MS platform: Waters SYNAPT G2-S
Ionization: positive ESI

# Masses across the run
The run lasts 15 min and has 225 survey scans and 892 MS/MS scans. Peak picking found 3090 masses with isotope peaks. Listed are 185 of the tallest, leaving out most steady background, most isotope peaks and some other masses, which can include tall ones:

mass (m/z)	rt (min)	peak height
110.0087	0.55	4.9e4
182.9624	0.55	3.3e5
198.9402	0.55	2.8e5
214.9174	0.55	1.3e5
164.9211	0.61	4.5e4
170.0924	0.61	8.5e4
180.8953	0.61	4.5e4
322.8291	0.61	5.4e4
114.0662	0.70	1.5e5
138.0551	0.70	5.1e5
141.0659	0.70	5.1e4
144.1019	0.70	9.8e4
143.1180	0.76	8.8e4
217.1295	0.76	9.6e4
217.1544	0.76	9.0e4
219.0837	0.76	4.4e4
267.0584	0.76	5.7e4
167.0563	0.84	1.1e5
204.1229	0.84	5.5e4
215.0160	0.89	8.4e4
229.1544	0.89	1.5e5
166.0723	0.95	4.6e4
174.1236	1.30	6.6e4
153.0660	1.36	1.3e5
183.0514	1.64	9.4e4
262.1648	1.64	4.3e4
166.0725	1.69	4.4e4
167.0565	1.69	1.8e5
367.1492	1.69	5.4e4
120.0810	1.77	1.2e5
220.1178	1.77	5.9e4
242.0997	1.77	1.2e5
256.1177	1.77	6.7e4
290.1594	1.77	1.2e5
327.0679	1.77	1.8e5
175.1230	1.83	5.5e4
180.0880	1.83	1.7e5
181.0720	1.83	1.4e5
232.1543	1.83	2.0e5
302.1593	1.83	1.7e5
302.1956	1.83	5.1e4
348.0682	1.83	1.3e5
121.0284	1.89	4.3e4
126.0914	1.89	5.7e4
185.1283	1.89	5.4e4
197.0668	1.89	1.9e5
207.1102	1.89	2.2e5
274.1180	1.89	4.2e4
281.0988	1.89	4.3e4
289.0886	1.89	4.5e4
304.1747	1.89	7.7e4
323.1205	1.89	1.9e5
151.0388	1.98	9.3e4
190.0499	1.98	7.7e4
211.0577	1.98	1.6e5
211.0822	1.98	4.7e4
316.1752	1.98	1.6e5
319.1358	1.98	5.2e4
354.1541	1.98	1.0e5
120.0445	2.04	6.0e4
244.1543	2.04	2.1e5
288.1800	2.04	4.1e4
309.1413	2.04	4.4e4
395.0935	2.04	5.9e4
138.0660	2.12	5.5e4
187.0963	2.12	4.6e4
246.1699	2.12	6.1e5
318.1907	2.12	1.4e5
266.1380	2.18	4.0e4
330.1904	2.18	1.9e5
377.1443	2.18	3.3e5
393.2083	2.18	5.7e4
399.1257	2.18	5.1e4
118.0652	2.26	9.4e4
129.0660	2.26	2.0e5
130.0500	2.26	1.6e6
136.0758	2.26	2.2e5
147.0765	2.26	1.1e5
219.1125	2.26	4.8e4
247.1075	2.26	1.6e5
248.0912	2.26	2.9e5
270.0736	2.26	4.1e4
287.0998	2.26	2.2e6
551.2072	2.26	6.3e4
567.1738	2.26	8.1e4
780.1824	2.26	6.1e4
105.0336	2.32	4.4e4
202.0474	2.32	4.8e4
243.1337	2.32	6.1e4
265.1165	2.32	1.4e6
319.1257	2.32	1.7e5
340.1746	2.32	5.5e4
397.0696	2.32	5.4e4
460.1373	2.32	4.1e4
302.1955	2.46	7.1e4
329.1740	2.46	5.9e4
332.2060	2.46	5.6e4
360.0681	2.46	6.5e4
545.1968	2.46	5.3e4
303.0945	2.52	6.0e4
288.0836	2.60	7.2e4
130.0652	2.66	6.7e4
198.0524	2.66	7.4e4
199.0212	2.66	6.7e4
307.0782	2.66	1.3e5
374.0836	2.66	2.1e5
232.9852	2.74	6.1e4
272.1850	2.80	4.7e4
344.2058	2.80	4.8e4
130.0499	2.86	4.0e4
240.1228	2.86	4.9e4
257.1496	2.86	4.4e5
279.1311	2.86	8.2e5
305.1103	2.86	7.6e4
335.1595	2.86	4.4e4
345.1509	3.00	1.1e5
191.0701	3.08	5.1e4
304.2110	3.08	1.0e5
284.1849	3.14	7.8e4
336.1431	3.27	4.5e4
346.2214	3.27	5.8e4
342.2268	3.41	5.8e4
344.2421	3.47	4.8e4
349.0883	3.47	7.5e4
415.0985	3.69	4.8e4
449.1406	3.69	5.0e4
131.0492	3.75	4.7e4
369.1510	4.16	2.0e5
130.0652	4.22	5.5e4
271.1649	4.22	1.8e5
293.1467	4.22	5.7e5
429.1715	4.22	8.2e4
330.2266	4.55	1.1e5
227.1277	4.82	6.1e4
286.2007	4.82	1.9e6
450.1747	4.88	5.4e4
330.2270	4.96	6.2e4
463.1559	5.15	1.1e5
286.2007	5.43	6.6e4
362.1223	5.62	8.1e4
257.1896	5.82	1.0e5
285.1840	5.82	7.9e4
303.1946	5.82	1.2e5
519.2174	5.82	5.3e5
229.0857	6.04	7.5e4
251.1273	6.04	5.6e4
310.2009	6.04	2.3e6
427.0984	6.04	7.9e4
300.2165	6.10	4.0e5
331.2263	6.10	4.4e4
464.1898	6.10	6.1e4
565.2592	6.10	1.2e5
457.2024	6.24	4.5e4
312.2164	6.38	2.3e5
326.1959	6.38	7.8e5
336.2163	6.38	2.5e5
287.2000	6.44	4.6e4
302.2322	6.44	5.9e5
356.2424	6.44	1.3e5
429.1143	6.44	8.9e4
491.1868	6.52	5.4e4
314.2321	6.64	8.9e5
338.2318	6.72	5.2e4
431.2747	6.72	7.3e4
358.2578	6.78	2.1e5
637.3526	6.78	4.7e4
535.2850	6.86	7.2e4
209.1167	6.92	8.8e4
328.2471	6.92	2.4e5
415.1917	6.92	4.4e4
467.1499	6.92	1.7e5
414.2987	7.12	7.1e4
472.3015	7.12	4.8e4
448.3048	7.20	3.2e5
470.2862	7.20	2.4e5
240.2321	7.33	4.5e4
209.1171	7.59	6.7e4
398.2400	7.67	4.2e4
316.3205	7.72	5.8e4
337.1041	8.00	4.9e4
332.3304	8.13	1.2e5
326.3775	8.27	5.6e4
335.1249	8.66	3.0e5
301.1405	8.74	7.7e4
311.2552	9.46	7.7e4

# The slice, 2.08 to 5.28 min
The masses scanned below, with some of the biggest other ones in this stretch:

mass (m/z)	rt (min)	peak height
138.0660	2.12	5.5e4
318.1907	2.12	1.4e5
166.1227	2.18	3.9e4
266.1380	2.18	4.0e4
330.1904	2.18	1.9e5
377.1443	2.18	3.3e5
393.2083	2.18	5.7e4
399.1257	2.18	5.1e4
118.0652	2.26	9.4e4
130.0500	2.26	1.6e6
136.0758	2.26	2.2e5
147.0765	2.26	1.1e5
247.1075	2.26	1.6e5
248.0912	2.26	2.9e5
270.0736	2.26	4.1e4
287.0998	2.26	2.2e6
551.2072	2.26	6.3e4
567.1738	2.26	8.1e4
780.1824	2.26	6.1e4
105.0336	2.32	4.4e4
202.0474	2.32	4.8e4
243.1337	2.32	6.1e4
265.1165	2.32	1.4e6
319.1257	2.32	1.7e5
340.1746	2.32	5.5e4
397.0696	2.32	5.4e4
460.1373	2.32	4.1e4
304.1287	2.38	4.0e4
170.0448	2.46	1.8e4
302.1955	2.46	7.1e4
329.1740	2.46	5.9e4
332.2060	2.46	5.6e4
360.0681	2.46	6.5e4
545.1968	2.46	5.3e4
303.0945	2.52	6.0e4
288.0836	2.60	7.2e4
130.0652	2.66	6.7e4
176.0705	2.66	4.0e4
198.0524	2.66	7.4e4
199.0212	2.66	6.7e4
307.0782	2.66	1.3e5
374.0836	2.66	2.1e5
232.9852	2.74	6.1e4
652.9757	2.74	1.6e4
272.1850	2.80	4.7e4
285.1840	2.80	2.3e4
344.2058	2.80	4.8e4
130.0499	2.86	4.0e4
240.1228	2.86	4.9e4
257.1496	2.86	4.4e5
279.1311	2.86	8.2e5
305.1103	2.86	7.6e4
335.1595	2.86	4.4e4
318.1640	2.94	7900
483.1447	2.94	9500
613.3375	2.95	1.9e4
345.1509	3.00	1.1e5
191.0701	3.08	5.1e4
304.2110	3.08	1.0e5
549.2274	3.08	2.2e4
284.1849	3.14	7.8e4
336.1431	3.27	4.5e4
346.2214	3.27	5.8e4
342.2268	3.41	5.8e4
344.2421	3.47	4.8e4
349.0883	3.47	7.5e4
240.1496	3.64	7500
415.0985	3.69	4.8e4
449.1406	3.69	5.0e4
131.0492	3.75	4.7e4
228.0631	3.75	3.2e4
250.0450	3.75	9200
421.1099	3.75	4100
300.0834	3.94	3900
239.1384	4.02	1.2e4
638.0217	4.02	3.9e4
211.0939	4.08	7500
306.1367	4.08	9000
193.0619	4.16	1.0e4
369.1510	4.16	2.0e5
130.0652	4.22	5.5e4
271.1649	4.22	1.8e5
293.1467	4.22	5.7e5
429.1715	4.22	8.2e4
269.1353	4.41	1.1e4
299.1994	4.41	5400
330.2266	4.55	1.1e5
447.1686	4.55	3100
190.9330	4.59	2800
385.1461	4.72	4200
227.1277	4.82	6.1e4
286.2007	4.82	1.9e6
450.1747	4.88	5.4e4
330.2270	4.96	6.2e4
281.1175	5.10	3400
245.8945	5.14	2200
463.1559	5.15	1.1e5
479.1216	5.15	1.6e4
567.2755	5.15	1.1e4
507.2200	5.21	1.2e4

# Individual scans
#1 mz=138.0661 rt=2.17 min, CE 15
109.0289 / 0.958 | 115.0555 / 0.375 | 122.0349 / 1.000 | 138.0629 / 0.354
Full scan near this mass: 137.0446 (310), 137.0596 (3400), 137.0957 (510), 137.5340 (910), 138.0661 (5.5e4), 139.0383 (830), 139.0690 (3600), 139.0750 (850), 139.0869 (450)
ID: The ion is C6H8N3O+. This scan alone may not settle the call.

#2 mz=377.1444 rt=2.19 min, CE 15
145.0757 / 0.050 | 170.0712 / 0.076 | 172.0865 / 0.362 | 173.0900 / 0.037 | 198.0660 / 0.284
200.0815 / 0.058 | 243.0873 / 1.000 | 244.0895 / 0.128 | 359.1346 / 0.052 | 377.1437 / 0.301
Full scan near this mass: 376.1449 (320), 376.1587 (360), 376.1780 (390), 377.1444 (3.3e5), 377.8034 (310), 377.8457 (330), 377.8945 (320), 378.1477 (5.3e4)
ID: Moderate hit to Riboflavin, OC(Cn1c2nc(=O)[nH]c(=O)c-2nc2cc(C)c(C)cc21)C(O)C(O)CO; C17H20N4O6 as [M+H]+. The formula is firmer than the structure.
Assigned peaks:
377.1437 = C17H21N4O6+ (precursor)
359.1346 = C17H19N4O5+ loss of H2O
200.0815 = C11H10N3O+
198.0660 = C11H8N3O+
172.0865 = C10H10N3+

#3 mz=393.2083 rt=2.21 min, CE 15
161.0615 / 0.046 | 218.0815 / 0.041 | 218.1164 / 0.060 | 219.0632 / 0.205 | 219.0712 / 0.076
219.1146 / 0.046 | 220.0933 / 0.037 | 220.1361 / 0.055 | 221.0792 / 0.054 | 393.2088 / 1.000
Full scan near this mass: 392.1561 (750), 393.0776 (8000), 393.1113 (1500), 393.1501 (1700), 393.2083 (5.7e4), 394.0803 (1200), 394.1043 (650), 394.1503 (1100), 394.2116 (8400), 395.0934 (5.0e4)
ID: Ion formula probably C16H34NaO9+. Another ion of the same compound would help confirm this.

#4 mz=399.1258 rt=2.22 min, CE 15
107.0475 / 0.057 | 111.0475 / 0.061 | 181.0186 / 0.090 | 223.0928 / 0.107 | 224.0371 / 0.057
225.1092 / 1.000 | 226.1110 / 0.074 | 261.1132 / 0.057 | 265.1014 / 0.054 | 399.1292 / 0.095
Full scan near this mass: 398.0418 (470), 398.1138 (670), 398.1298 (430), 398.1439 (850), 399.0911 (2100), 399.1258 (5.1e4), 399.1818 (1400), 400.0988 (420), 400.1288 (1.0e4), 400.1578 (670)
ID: Comes out with scan 2, and the two masses fit one molecule, C17H20N4O6, as [M+H]+ there and [M+Na]+ here. The ion is then C17H20N4NaO6+.

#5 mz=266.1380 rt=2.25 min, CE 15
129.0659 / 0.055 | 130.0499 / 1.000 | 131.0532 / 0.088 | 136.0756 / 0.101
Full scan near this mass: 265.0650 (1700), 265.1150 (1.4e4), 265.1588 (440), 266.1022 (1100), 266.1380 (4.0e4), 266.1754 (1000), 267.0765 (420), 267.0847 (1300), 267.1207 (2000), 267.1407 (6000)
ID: Ion formula probably C14H20NO4+. This scan alone may not settle the call.
Assigned peaks:
136.0756 = C8H10NO+
130.0499 = C5H8NO3+

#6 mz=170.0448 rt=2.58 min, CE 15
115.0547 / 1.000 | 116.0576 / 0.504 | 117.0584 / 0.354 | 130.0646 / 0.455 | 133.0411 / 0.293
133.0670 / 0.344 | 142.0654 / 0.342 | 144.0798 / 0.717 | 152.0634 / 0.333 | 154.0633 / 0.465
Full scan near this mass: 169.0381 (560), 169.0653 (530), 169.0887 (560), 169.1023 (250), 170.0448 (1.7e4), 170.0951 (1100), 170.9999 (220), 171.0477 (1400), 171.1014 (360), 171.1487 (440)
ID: Ion formula probably C7H8NO4+. This scan alone may not settle the call. Much of the strong signal is not assigned to this ion.

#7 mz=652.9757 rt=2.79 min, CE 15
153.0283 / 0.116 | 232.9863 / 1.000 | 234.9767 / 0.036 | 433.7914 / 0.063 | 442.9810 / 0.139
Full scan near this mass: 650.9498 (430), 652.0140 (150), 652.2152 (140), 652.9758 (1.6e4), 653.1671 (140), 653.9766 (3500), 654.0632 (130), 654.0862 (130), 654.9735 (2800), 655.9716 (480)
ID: Reads as inorganic or metal-containing ion.

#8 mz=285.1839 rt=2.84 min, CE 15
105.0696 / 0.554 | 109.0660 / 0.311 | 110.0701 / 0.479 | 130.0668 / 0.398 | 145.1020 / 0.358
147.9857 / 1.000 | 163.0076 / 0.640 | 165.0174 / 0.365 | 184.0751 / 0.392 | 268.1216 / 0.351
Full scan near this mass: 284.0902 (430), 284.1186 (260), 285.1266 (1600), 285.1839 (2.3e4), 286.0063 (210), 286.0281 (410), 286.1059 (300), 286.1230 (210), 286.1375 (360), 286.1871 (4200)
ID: Small ions: 145.1020 C11H13+, 109.0660 C7H9O+.

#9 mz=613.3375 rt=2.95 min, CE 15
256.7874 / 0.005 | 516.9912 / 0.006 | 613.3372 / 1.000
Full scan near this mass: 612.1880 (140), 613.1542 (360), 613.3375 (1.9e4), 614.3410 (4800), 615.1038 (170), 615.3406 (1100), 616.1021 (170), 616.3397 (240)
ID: Ion formula probably C26H54NaO14+. Another ion of the same compound would help confirm this.

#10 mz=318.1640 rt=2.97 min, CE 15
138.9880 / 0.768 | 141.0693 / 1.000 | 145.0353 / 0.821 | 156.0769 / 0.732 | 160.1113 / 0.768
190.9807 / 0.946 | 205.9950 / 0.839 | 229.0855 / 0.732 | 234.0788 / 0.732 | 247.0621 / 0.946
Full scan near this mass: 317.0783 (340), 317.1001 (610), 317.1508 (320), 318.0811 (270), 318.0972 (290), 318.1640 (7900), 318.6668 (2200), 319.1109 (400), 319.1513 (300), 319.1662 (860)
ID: Ion formula probably C17H24N3OS+. Another ion of the same compound would help confirm this. Much of the strong signal is not assigned to this ion.

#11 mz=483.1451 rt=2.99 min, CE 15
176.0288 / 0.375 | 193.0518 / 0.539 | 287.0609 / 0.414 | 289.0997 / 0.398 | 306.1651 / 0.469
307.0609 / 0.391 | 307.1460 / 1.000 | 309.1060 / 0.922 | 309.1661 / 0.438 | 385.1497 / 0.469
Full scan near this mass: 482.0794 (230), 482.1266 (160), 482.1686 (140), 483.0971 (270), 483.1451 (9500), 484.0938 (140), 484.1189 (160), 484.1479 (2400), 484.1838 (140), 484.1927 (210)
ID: Ion formula probably C20H28NaO12+. This scan alone may not settle the call.

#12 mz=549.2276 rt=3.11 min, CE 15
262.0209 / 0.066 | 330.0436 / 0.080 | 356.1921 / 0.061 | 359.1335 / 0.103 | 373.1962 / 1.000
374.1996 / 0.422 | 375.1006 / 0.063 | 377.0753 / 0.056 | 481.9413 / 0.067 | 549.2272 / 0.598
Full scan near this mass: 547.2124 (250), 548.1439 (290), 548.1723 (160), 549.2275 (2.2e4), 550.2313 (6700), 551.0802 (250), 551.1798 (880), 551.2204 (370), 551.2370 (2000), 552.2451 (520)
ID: Ion formula probably C26H38NaO11+. This scan alone may not settle the call.
Assigned peaks:
549.2272 = C26H38NaO11+ (precursor)
373.1962 = C20H30NaO5+

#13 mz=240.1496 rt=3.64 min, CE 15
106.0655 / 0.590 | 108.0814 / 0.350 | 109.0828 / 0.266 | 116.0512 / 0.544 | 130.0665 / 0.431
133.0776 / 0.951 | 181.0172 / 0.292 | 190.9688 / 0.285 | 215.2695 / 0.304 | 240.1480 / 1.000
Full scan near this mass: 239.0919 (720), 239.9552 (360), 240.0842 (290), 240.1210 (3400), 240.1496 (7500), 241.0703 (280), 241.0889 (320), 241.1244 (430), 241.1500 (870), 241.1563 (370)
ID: Ion formula probably C15H18N3+. Much of the strong signal is not assigned to this ion.

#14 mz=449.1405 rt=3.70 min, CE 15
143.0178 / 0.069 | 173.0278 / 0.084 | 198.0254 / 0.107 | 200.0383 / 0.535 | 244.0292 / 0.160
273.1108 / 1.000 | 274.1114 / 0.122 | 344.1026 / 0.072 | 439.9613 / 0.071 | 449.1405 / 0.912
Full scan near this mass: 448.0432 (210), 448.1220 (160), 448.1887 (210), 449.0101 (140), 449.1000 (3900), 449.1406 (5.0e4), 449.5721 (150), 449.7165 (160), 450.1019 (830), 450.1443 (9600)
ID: Likely formula C20H26O10 ([M+Na]+, ion C20H26NaO10+). This scan alone may not settle the call.
Assigned peaks:
449.1405 = C20H26NaO10+ (precursor)
273.1108 = C14H18NaO4+

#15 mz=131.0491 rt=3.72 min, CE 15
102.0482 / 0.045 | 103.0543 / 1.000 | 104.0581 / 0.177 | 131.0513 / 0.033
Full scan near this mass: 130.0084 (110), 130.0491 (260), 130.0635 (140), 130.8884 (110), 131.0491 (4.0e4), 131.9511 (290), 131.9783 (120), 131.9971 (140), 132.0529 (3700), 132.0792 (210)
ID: The ion is C9H7O+.
Chance of each structure for C9H8O2 [M+H-H2O]+:
Cinnamic acid, O=C(O)C=Cc1ccccc1: 0.20
something else: 0.80
Assigned peaks:
103.0543 = C8H7+ loss of CO

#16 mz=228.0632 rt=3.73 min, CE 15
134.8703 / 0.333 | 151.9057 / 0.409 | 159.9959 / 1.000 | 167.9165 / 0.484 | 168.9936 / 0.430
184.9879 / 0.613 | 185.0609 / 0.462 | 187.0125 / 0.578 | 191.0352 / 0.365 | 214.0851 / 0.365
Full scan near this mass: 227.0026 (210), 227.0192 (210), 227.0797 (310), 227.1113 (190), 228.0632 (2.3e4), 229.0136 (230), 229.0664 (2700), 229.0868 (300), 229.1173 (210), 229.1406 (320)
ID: Unknown.

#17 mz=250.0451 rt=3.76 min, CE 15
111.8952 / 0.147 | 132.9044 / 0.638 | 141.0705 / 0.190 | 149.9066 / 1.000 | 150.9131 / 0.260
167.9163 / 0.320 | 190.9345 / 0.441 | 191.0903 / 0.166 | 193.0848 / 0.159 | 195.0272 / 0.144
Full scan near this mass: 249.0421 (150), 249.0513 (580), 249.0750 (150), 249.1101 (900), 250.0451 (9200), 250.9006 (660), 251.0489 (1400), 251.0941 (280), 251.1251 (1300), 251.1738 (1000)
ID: Not annotated.

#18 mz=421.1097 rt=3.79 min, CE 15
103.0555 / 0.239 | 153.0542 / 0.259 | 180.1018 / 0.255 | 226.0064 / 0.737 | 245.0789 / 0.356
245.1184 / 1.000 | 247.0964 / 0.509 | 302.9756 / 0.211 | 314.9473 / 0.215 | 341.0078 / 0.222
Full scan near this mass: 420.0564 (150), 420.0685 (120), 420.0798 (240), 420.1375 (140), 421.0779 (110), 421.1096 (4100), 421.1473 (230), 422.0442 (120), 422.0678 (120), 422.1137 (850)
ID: Losses from the precursor: C6H8O6 to 245.0789. Small ions: 103.0555 C8H7+.

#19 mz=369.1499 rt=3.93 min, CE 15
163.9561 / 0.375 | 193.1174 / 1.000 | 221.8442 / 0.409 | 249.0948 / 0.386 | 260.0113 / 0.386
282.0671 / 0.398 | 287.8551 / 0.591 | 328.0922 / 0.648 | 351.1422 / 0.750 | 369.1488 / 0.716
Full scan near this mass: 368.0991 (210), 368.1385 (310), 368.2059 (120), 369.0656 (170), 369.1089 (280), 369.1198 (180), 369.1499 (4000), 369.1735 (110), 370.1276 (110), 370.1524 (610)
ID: Ion formula probably C16H26NaO8+. This scan alone may not settle the call. Much of the strong signal is not assigned to this ion.

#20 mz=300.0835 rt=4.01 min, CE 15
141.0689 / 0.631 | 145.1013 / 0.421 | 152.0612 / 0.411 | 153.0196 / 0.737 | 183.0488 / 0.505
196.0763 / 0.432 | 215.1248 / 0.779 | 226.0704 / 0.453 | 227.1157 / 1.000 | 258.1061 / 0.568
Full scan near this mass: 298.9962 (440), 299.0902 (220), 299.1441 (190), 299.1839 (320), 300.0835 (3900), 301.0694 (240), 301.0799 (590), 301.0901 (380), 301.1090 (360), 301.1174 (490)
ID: Small ions: 145.1013 C11H13+.

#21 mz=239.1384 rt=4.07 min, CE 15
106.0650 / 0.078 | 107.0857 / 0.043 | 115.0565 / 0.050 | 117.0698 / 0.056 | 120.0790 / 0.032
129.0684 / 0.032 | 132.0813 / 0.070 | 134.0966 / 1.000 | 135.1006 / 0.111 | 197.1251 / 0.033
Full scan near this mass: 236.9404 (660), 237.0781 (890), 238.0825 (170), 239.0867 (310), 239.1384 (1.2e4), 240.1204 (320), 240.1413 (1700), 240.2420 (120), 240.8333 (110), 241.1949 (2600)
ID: Likely formula C12H18N2O3 ([M+H]+, ion C12H19N2O3+). Class: Carboxylic acids and derivatives.
Chance of each structure for C12H18N2O3 [M+H]+:
CC(=O)NC(CCCCn1cccc1)C(=O)O (in silico): 0.21
something else: 0.79
Assigned peaks:
134.0966 = C9H12N+
132.0813 = C9H10N+
117.0698 = C9H9+
107.0857 = C8H11+
106.0650 = C7H8N+

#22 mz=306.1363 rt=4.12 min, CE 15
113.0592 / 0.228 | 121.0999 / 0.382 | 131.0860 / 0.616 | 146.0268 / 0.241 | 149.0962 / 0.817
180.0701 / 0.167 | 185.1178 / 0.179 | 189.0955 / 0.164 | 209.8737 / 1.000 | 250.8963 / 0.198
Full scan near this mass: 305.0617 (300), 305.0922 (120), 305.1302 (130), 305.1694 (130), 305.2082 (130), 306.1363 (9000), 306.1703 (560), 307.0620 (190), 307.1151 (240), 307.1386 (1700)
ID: Small ions: 131.0860 C10H11+.

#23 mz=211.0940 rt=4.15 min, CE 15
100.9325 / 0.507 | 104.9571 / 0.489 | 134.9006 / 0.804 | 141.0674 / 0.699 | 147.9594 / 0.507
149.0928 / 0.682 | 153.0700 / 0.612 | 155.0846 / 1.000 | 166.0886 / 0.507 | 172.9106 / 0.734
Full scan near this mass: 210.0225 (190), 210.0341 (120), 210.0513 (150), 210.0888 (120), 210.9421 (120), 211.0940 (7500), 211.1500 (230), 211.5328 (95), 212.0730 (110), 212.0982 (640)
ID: No annotation.

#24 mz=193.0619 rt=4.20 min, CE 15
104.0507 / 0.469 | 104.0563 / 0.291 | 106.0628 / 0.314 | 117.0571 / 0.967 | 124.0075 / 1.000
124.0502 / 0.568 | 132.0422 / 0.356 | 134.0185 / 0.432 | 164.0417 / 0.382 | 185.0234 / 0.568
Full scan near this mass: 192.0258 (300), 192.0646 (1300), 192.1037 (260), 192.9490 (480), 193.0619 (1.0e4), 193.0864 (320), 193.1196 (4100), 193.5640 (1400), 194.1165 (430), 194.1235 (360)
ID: Ion formula probably C12H10NaO+. Another ion of the same compound would help confirm this. Much of the strong signal is not assigned to this ion.

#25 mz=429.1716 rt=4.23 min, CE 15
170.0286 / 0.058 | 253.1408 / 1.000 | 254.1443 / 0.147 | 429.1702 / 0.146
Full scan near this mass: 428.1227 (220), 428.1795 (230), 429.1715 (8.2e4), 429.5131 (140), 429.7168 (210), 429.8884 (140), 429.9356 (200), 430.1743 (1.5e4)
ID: The ion is C18H30NaO10+.
Assigned peaks:
429.1702 = C18H30NaO10+ (precursor)
253.1408 = C12H22NaO4+

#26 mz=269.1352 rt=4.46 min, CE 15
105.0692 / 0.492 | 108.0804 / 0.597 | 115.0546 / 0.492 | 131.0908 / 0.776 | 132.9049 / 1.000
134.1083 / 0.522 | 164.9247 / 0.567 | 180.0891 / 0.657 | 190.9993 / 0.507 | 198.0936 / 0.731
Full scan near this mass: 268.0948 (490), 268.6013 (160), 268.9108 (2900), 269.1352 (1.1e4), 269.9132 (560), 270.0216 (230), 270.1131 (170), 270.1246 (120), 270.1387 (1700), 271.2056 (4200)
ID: Small ions: 115.0546 C9H7+.

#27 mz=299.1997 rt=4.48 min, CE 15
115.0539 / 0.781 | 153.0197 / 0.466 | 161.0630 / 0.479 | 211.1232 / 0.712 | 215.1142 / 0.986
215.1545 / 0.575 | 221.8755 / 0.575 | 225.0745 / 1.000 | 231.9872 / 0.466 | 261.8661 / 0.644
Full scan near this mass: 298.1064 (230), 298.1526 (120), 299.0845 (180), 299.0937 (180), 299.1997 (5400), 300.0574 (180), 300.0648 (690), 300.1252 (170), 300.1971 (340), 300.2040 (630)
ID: The ion is C20H27O2+. This scan alone may not settle the call. Much of the strong signal is not assigned to this ion.

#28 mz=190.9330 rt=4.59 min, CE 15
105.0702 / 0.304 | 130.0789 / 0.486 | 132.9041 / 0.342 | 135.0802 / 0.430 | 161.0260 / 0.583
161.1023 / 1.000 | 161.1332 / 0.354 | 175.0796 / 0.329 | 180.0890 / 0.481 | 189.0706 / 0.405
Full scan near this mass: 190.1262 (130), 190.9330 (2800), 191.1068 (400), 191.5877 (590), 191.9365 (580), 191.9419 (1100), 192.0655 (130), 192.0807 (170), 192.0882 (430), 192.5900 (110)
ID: No confident match or formula. The spectrum may be mixed.

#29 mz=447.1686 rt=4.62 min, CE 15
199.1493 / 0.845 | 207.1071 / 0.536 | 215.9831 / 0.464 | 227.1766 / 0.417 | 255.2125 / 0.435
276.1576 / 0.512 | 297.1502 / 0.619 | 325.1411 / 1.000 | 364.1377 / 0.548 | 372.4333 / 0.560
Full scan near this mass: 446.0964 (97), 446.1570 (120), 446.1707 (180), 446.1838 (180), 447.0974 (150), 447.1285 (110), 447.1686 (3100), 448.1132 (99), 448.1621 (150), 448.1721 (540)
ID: Ranked ion formulas (unconfirmed): C21H27N4O5S+ 0.11.

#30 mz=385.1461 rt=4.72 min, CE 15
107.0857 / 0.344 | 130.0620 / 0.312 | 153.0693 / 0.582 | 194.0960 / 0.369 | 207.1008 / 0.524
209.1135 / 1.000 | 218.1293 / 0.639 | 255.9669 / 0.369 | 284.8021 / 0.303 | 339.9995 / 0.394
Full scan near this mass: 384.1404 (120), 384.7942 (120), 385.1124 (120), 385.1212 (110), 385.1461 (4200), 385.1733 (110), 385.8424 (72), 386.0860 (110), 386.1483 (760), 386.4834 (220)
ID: Losses from the precursor: C6H8O6 to 209.1135. Small ions: 107.0857 C8H11+.

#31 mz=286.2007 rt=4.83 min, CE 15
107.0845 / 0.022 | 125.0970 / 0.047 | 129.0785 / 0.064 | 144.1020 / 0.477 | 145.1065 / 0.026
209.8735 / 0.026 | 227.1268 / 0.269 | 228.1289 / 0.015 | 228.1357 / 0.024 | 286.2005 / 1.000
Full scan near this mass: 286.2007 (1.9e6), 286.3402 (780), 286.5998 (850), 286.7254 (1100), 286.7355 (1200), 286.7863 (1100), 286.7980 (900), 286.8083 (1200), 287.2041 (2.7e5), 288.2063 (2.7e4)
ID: The ion is C15H28NO4+. Class: Fatty Acyls.
Assigned peaks:
286.2005 = C15H28NO4+ (precursor)
227.1268 = C12H19O4+ loss of C3H9N
144.1020 = C7H14NO2+
125.0970 = C8H13O+
107.0845 = C8H11+

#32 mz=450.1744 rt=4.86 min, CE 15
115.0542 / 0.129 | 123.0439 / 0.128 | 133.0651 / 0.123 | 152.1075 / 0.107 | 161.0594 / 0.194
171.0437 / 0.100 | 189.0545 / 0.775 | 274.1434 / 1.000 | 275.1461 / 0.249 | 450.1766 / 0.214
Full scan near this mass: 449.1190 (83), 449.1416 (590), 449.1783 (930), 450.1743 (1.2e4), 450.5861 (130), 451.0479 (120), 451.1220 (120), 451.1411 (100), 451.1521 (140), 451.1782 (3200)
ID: Likely formula C22H27NO9 ([M+H]+, ion C22H28NO9+).
Chance of each structure for C22H27NO9 [M+H]+:
O=C(O)C1OC(Oc2cc(C=CC=CC(=O)N3CCCCC3)ccc2O)C(O)C(O)C1O: 0.17
O=C(O)C1OC(Oc2ccc(C=CC=CC(=O)N3CCCCC3)cc2O)C(O)C(O)C1O (in silico): 0.06
something else: 0.77
Assigned peaks:
450.1766 = C22H28NO9+ (precursor)
274.1434 = C16H20NO3+
189.0545 = C11H9O3+
171.0437 = C11H7O2+
161.0594 = C10H9O2+
152.1075 = C9H14NO+
133.0651 = C9H9O+
123.0439 = C7H7O2+
115.0542 = C9H7+

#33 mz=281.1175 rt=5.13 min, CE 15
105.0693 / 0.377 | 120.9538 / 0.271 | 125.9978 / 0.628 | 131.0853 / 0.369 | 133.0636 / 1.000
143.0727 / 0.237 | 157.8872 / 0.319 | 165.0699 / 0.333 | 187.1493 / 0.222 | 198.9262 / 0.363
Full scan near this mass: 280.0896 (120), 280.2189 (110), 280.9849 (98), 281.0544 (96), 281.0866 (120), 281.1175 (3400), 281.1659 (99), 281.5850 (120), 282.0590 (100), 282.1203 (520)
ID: Ion formula probably C18H17O3+. Much of the strong signal is not assigned to this ion.

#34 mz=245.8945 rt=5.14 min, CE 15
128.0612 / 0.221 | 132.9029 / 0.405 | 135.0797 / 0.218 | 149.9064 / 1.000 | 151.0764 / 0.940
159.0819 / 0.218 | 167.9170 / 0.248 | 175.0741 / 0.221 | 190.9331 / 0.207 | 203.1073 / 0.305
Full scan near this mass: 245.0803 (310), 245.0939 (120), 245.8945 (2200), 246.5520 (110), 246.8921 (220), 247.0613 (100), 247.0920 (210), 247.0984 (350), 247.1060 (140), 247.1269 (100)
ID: Reads as inorganic or metal-containing ion. This scan alone may not settle the call.

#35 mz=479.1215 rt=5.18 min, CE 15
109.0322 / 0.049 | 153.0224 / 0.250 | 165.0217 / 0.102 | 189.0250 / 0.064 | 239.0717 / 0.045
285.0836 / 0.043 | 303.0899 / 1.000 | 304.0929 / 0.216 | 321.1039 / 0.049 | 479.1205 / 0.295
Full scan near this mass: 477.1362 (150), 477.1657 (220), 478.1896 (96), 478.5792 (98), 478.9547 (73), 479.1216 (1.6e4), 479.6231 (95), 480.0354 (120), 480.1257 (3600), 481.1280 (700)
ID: The ion is C22H23O12+. This scan alone may not settle the call.

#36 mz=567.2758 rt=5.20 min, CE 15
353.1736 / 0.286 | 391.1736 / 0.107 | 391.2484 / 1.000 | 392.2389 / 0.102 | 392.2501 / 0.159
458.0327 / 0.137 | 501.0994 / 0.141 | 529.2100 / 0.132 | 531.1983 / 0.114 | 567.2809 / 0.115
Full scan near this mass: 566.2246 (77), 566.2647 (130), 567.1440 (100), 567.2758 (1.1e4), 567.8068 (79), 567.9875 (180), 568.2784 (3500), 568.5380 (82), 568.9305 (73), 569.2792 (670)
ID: Likely formula C27H44O11 ([M+Na]+, ion C27H44NaO11+). This scan alone may not settle the call.
Assigned peaks:
567.2809 = C27H44NaO11+ (precursor)
391.1736 = C19H28NaO7+

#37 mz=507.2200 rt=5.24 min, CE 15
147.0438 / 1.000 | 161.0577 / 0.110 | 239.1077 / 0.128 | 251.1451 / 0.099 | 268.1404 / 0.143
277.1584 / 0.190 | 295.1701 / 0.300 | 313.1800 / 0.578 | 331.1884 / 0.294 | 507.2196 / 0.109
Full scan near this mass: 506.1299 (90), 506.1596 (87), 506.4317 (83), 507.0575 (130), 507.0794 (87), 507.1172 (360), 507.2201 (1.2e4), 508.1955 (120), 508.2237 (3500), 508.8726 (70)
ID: Ion formula probably C26H35O10+. Another ion of the same compound would help confirm this.
Assigned peaks:
507.2196 = C26H35O10+ (precursor)
331.1884 = C20H27O4+
313.1800 = C20H25O3+
295.1701 = C20H23O2+
277.1584 = C20H21O+
251.1451 = C18H19O+
239.1077 = C16H15O2+
147.0438 = C9H7O2+

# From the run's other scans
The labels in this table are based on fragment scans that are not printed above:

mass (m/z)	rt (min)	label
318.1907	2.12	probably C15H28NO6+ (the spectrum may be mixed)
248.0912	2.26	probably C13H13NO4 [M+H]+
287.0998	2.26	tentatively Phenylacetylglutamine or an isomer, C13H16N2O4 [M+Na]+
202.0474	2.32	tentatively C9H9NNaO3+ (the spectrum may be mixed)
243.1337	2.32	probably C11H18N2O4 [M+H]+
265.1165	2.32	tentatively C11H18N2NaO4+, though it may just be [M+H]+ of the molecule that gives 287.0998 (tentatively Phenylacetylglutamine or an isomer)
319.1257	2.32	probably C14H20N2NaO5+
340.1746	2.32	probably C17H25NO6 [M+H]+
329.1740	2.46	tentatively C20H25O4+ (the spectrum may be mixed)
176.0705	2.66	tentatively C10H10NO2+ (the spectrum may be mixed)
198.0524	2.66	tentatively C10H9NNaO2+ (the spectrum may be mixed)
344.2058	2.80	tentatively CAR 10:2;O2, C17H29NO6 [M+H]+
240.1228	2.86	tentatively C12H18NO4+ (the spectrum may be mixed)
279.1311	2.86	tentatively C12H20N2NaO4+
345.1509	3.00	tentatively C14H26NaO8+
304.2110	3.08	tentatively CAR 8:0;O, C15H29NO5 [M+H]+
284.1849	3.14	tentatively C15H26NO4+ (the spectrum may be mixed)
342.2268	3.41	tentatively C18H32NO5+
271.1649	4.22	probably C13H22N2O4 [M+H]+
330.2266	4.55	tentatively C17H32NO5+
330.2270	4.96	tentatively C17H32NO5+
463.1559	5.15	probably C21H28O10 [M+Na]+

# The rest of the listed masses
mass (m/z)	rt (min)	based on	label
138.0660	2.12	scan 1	probably C6H8N3O+
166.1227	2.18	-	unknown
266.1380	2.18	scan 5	tentatively C14H20NO4+
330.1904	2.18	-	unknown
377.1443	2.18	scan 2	tentatively Riboflavin or an isomer, C17H20N4O6 [M+H]+
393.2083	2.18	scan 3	tentatively C16H34NaO9+
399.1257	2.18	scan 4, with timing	probably [M+Na]+ of the molecule that gives 377.1443 (tentatively Riboflavin or an isomer)
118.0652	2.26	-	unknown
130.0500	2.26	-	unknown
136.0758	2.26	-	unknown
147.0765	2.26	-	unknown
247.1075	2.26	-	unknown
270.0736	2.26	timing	probably [M+Na]+ of the molecule that gives 248.0912 (C13H13NO4)
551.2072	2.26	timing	probably [2M+Na]+ of the molecule that gives 287.0998 (tentatively Phenylacetylglutamine or an isomer)
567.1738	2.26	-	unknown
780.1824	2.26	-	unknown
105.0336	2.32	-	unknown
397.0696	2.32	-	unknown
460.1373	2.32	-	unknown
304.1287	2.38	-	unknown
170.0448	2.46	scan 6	tentatively C7H8NO4+ (the spectrum may be mixed)
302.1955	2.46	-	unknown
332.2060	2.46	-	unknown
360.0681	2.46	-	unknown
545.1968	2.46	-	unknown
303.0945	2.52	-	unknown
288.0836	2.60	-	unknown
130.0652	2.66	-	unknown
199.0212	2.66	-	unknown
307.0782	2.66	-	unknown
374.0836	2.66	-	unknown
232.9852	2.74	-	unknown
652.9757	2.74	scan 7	probably an inorganic or metal-containing ion
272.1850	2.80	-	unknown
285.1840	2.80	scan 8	unknown
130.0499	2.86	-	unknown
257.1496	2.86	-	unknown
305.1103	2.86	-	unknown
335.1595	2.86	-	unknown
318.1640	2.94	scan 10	tentatively C17H24N3OS+ (the spectrum may be mixed)
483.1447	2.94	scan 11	tentatively C20H28NaO12+
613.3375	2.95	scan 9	tentatively C26H54NaO14+
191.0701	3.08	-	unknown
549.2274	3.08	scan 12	tentatively C26H38NaO11+
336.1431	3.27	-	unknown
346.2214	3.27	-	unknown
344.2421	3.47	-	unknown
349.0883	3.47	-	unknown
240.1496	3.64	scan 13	tentatively C15H18N3+ (the spectrum may be mixed)
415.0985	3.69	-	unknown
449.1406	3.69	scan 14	probably C20H26O10 [M+Na]+
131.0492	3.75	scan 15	C9H7O+
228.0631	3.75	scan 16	unknown
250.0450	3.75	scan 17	unknown
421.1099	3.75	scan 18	unknown
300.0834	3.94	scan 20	unknown
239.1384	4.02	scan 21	probably C12H18N2O3 [M+H]+
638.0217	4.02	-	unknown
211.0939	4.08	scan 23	unknown
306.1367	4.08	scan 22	unknown
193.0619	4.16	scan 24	tentatively C12H10NaO+ (the spectrum may be mixed)
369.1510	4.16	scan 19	tentatively C16H26NaO8+ (the spectrum may be mixed)
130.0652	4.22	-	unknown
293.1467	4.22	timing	probably [M+Na]+ of the molecule that gives 271.1649 (C13H22N2O4)
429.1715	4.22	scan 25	C18H30NaO10+
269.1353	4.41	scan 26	unknown
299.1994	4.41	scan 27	probably C20H27O2+ (the spectrum may be mixed)
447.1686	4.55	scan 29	unknown
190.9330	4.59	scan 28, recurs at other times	unknown (perhaps background, or a peak's tail)
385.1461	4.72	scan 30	unknown
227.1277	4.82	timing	probably an in-source fragment of the molecule that gives 286.2007 (C15H28NO4+)
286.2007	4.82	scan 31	C15H28NO4+
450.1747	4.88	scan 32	probably C22H27NO9 [M+H]+
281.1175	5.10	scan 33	tentatively C18H17O3+ (the spectrum may be mixed)
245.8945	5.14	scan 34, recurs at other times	probably an inorganic or metal-containing ion (perhaps background, or a peak's tail)
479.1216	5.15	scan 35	probably C22H23O12+
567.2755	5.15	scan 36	probably C27H44O11 [M+Na]+
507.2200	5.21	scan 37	tentatively C26H35O10+

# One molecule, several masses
- At 2.18 min, 2 masses probably come from one molecule, tentatively Riboflavin or an isomer (C17H20N4O6): 377.1443 [M+H]+ and 399.1257 [M+Na]+.
- At 2.26 min, 2 masses probably come from one molecule, tentatively Phenylacetylglutamine or an isomer (C13H16N2O4): 287.0998 [M+Na]+ and 551.2072 [2M+Na]+.
- At 2.26 min, 2 masses probably come from one molecule, C13H13NO4: 248.0912 [M+H]+ and 270.0736 [M+Na]+.
- At 4.22 min, 2 masses probably come from one molecule, C13H22N2O4: 271.1649 [M+H]+ and 293.1467 [M+Na]+.